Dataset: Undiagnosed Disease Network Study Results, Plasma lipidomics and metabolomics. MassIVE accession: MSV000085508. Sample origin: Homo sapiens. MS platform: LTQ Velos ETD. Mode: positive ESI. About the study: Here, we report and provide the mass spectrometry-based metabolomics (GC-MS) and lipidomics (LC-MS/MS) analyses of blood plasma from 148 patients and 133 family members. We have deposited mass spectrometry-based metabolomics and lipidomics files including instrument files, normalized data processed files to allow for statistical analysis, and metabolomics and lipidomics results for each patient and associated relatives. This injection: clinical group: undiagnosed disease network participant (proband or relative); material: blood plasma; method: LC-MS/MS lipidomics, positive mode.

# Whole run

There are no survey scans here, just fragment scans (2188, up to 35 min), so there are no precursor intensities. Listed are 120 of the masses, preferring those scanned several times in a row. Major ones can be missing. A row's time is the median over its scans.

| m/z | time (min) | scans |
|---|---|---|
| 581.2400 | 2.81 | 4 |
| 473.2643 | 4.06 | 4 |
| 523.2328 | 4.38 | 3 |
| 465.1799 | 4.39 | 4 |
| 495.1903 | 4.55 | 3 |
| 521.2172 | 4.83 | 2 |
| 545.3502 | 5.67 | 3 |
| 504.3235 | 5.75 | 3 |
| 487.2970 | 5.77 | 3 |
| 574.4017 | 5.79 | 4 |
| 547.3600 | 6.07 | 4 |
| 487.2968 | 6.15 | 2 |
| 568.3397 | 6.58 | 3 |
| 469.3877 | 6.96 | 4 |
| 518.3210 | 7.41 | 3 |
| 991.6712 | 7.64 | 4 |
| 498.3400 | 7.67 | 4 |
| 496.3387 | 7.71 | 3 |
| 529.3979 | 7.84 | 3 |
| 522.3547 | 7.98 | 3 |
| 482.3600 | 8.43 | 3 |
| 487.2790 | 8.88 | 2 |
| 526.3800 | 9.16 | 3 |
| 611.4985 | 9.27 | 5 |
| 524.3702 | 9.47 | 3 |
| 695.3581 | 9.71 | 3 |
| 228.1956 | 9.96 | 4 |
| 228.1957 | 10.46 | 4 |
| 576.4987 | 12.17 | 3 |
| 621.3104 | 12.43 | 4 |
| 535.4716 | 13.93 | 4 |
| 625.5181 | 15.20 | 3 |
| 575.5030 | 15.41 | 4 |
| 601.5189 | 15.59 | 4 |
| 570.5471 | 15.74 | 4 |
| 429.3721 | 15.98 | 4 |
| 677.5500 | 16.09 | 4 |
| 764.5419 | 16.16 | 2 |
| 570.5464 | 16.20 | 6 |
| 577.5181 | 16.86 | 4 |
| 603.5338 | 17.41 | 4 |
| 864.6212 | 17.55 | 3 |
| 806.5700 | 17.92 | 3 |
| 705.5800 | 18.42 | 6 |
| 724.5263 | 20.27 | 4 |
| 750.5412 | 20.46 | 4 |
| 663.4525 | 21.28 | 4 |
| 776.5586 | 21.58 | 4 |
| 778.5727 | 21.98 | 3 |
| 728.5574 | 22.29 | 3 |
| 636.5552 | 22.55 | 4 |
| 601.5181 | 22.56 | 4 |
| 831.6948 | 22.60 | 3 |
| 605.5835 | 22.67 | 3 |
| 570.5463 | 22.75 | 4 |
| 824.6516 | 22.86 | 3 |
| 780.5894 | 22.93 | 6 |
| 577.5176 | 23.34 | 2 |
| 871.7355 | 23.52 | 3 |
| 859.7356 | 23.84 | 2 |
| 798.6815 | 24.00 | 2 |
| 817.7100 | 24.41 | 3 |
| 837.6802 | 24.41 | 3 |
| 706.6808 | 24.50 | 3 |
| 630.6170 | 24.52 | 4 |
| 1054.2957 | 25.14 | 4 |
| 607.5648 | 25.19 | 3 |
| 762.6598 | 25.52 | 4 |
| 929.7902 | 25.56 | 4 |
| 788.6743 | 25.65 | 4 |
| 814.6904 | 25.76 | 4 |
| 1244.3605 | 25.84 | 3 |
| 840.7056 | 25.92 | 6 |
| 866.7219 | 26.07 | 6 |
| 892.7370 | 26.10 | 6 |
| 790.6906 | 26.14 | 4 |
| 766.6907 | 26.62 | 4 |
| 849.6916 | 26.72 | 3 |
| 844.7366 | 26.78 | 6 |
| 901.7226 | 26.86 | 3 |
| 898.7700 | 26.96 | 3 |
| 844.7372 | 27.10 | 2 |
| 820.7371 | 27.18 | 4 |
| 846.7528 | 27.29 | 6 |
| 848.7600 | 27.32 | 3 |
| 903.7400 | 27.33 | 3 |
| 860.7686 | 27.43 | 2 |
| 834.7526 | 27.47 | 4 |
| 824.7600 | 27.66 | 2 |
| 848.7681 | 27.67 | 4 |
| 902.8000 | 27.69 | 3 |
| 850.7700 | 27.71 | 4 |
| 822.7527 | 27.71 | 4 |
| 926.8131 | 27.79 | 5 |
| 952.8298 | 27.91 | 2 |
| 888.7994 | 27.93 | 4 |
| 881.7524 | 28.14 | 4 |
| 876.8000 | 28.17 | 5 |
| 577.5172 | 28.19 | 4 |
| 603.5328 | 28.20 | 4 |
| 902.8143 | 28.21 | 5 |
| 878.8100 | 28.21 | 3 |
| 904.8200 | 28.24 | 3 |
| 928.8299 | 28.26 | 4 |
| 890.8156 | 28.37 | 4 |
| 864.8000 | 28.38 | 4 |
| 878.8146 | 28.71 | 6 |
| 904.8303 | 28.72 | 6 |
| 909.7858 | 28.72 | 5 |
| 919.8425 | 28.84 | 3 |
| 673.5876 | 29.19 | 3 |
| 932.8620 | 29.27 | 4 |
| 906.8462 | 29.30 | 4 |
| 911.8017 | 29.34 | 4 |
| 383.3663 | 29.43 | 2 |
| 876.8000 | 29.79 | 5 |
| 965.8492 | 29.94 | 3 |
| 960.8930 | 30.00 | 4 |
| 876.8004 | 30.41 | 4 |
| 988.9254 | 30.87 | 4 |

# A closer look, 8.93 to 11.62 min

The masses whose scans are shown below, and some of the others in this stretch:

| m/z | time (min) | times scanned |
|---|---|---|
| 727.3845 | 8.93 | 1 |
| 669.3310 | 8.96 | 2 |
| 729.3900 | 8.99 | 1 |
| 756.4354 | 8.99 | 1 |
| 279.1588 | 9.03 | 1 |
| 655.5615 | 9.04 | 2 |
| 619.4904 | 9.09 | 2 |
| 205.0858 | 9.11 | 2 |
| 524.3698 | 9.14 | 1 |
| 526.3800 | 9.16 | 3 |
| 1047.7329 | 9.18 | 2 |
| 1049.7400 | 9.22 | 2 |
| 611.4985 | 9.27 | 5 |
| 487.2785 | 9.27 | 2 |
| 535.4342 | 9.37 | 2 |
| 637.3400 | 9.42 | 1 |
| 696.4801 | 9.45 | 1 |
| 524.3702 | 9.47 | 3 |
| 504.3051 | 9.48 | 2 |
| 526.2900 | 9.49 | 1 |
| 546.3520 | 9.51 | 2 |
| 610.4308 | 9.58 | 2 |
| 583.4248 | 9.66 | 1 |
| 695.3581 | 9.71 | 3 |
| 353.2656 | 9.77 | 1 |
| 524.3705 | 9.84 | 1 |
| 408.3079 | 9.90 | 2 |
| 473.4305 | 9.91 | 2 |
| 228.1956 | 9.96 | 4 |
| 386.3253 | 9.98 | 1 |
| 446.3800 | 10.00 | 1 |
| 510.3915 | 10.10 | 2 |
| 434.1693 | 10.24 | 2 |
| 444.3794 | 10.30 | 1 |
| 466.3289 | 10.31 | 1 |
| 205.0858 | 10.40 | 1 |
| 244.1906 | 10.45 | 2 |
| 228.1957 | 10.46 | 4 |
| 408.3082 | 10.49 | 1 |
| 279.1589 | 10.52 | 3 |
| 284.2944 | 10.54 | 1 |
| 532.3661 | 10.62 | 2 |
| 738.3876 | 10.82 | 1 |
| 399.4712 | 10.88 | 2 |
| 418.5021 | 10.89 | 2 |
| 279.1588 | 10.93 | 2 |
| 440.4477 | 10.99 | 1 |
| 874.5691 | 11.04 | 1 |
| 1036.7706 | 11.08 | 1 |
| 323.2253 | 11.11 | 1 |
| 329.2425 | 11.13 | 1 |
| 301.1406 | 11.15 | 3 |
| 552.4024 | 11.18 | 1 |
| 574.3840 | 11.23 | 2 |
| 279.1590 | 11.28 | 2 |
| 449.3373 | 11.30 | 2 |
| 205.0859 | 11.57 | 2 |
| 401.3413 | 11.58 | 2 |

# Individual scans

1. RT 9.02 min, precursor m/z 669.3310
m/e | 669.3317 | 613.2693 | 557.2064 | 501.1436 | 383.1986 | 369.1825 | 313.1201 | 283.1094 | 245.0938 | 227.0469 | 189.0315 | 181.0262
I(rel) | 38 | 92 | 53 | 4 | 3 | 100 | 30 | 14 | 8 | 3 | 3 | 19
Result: Candidate ion formulas, none certain: C34H55O9P2+ 0.13. Mass differences fit C4H8 to 613.2693.

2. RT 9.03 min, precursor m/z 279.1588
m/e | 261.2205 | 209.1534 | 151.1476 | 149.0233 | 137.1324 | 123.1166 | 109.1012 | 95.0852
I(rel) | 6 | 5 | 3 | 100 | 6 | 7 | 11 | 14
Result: Fragments: 149.0233 C8H5O3+, 95.0852 C7H11+. Ion C16H23O4+, likely [M+H]+ of C16H22O4; structure open.

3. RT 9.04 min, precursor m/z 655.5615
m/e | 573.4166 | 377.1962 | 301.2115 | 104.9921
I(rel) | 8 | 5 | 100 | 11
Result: Tentative composition C38H75N2O6+. This scan alone may not settle the call.

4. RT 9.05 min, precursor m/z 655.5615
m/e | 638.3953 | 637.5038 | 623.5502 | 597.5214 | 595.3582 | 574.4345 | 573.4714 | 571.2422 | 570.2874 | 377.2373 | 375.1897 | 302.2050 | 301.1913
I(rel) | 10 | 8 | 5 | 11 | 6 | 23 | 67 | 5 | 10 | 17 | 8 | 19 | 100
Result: Tentative composition C38H75N2O6+. This scan alone may not settle the call.

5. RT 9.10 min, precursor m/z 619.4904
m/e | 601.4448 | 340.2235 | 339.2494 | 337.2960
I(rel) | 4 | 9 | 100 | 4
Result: Tentative composition C36H68NaO6+. This scan alone may not settle the call.

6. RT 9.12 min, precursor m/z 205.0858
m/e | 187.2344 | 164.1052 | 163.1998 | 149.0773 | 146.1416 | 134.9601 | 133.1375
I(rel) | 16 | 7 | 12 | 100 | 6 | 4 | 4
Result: Tentative composition C12H13O3+. This scan alone may not settle the call. Much of the strong signal is not assigned to this ion.

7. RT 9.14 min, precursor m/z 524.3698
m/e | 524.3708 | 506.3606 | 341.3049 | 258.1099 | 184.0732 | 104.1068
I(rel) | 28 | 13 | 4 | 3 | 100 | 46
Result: Level 3: LPC 18:0 | C26H54NO7P | [M+H]+.

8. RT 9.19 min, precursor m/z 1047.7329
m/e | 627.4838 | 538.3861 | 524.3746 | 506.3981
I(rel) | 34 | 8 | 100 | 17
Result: Comes out with scan 7, and together they fit one molecule, C26H54NO7P, as [M+H]+ there and [2M+H]+ here. So this ion is probably C52H109N2O14P2+.

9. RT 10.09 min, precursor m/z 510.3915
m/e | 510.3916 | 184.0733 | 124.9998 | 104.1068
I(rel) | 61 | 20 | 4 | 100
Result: Probably LPC O-18:0, C26H56NO6P, as [M+H]+.

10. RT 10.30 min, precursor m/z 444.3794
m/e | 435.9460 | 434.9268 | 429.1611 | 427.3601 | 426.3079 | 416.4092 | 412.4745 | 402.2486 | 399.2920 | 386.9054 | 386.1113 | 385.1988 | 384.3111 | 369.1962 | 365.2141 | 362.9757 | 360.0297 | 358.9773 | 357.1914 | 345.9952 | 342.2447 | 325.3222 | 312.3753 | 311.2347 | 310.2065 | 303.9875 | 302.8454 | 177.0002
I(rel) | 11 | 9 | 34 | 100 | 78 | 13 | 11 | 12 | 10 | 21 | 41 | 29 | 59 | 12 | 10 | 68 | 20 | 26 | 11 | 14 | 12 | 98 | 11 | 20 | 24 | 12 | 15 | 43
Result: Reads as siloxane background ion. This scan alone may not settle the call.

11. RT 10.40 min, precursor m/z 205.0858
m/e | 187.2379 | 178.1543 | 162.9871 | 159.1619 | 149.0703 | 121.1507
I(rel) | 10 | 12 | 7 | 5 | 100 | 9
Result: Tentative composition C12H13O3+. This scan alone may not settle the call. Much of the strong signal is not assigned to this ion.

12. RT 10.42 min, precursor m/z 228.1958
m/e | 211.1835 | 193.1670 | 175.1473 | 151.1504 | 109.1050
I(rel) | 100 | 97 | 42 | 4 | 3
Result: Tentative composition C13H26NO2+. This scan alone may not settle the call. Much of the strong signal is not assigned to this ion.

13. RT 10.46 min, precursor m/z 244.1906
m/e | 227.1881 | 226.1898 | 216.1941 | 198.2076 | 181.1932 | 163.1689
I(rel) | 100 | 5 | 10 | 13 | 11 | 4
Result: Tentative composition C13H26NO3+.

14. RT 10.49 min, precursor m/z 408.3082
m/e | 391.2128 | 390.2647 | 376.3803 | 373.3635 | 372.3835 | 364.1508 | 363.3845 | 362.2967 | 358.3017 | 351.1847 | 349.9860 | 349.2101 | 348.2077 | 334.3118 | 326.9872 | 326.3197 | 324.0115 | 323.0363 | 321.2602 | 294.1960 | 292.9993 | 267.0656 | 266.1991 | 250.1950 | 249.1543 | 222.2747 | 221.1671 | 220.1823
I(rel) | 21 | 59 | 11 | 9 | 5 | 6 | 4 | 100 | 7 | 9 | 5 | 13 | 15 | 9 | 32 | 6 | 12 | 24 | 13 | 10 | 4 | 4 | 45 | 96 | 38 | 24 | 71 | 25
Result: Tentative composition C24H42NO4+. This scan alone may not settle the call. Much of the strong signal is not assigned to this ion.

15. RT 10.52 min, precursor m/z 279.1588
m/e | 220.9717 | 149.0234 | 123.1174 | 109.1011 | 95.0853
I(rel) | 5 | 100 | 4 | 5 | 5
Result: Ion C16H23O4+, likely [M+H]+ of C16H22O4; structure open. Likely class: Benzene and substituted derivatives.

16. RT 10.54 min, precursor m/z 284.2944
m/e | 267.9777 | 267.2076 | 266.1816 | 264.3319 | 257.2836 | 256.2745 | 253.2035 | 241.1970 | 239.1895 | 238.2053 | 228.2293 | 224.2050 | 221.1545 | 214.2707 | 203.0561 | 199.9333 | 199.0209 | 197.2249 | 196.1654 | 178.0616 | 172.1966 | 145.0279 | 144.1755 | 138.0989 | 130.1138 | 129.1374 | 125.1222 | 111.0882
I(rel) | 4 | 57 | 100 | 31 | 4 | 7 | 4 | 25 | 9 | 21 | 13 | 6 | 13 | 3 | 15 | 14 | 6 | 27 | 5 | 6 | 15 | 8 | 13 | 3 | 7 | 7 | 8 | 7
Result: Peaks explained: 257.2836 C17H37O+, 144.1755 C9H22N+. Tentative composition C18H38NO+. Much of the strong signal is not assigned to this ion.

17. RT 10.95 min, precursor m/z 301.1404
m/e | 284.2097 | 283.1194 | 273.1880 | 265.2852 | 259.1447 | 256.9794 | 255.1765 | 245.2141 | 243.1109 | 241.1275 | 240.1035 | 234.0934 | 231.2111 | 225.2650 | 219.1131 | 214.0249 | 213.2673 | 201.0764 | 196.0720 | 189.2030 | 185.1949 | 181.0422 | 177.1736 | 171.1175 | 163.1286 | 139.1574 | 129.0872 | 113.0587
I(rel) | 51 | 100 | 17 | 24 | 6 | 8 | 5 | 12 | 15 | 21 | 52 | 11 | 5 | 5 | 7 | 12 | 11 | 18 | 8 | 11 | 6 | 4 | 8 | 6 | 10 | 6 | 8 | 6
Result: Tentative composition C16H22NaO4+. This scan alone may not settle the call. Much of the strong signal is not assigned to this ion.

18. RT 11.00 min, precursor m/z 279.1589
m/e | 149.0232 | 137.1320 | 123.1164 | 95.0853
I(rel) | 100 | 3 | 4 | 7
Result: Tentatively Dibutyl phthalate, CCCCOC(=O)c1ccccc1C(=O)OCCCC or a related isomer (C16H22O4, [M+H]+).

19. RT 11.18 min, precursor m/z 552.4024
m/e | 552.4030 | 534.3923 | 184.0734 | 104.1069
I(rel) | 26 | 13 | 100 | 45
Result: Fragments are those of a lysophosphatidylcholine. Mass fits LPC 20:0, C28H58NO7P, as [M+H]+.

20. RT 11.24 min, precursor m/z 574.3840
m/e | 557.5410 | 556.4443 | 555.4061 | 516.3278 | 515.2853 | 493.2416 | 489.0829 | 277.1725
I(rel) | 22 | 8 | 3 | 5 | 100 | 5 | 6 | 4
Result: Elutes with scan 19, and together they fit one molecule, C28H58NO7P, as [M+H]+ there and [M+Na]+ here. The ion is then C28H58NNaO7P+.

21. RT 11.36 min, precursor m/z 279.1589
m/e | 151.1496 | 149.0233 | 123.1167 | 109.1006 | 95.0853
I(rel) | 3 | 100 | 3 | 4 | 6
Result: Tentatively Dibutyl phthalate, CCCCOC(=O)c1ccccc1C(=O)OCCCC or a related isomer (C16H22O4, [M+H]+).

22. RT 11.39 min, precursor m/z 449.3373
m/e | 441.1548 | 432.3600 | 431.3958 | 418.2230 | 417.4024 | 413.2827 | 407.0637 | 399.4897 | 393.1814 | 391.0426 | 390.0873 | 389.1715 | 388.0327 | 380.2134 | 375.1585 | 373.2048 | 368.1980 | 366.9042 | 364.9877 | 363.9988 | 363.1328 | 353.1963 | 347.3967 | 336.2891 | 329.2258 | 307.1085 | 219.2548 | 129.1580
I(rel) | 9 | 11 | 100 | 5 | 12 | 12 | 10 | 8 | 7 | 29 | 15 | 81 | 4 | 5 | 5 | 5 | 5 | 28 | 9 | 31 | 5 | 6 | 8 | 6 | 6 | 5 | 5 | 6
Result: Tentative composition C26H45N2O4+. This scan alone may not settle the call. Much of the strong signal is not assigned to this ion.

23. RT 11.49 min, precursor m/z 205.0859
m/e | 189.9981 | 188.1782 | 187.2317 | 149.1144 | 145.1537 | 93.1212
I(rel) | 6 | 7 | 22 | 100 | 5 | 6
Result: Tentative composition C12H13O3+. This scan alone may not settle the call. Much of the strong signal is not assigned to this ion.

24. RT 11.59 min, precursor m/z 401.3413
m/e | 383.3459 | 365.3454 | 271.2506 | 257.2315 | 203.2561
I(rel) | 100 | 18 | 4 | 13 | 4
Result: Composition C27H45O2+; not identified further. This scan alone may not settle the call. Much of the strong signal is not assigned to this ion.

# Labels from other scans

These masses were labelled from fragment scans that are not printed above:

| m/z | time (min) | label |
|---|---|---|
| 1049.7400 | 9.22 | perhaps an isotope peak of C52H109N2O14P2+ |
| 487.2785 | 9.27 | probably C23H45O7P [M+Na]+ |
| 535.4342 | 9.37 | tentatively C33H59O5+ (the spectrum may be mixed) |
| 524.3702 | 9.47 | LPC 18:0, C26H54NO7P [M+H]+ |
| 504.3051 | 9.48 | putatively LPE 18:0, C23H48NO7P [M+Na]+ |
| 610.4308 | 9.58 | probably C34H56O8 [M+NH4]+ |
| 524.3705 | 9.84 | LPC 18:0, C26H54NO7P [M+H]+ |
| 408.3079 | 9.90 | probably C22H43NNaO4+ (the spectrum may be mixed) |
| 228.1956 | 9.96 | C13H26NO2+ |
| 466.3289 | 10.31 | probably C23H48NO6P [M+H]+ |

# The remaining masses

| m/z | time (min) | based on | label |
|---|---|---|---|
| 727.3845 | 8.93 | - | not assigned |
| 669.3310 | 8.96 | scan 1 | not assigned |
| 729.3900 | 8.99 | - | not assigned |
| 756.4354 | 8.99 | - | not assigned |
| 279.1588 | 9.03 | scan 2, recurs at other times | probably C16H22O4 [M+H]+ (perhaps background, or a peak's tail) |
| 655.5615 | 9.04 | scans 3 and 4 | tentatively C38H75N2O6+ |
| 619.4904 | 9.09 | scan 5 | tentatively C36H68NaO6+ |
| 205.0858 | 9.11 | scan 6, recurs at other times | tentatively C12H13O3+ (the spectrum may be mixed) (perhaps background, or a peak's tail) |
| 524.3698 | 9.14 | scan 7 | LPC 18:0, C26H54NO7P [M+H]+ |
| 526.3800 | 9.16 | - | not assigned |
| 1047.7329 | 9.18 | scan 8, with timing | probably [2M+H]+ of the molecule that gives 524.3698 (LPC 18:0) |
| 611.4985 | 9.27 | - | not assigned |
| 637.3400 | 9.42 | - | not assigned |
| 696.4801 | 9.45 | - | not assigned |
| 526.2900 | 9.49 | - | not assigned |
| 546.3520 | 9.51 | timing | probably [M+Na]+ of the molecule that gives 524.3702 (LPC 18:0) |
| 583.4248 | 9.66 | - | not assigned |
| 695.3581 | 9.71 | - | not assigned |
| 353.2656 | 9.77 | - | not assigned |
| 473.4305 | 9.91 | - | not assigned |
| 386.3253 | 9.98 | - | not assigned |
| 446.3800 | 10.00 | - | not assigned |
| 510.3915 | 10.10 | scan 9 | likely LPC O-18:0, C26H56NO6P [M+H]+ |
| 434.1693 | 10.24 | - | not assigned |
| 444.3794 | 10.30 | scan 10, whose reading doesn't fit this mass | not assigned |
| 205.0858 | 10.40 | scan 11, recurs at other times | tentatively C12H13O3+ (the spectrum may be mixed) (perhaps background, or a peak's tail) |
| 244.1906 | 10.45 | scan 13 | tentatively C13H26NO3+ |
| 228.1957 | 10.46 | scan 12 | tentatively C13H26NO2+ (the spectrum may be mixed) |
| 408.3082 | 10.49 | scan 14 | tentatively C24H42NO4+ (the spectrum may be mixed) |
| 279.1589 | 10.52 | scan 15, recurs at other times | probably C16H22O4 [M+H]+ (perhaps background, or a peak's tail) |
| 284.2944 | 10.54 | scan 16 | tentatively C18H38NO+ (the spectrum may be mixed) |
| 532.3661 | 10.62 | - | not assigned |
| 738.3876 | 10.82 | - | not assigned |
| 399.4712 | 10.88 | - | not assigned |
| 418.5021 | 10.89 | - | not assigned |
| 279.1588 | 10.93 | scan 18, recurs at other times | tentatively Dibutyl phthalate or an isomer, C16H22O4 [M+H]+, usually a lab contaminant (perhaps background, or a peak's tail) |
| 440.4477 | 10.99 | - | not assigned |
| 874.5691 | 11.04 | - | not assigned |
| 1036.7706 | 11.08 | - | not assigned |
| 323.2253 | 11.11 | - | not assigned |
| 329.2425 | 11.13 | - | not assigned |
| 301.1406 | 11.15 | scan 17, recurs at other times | tentatively C16H22NaO4+ (the spectrum may be mixed) (perhaps background, or a peak's tail) |
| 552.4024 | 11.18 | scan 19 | LPC 20:0, C28H58NO7P [M+H]+ |
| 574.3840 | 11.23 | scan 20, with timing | probably [M+Na]+ of the molecule that gives 552.4024 (LPC 20:0) |
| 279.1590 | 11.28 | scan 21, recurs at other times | tentatively Dibutyl phthalate or an isomer, C16H22O4 [M+H]+, usually a lab contaminant (perhaps background, or a peak's tail) |
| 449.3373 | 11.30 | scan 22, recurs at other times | tentatively C26H45N2O4+ (the spectrum may be mixed) (perhaps background, or a peak's tail) |
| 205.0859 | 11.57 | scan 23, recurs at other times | tentatively C12H13O3+ (the spectrum may be mixed) (perhaps background, or a peak's tail) |
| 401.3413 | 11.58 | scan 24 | probably C27H45O2+ (the spectrum may be mixed) |

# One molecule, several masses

- At 9.14 min, 2 masses probably come from one molecule, LPC 18:0 (C26H54NO7P): 524.3698 [M+H]+ and 1047.7329 [2M+H]+.
- At 9.47 min, 2 masses probably come from one molecule, LPC 18:0 (C26H54NO7P): 524.3702 [M+H]+ and 546.3520 [M+Na]+.
- At 11.18 min, 2 masses probably come from one molecule, LPC 20:0 (C28H58NO7P): 552.4024 [M+H]+ and 574.3840 [M+Na]+.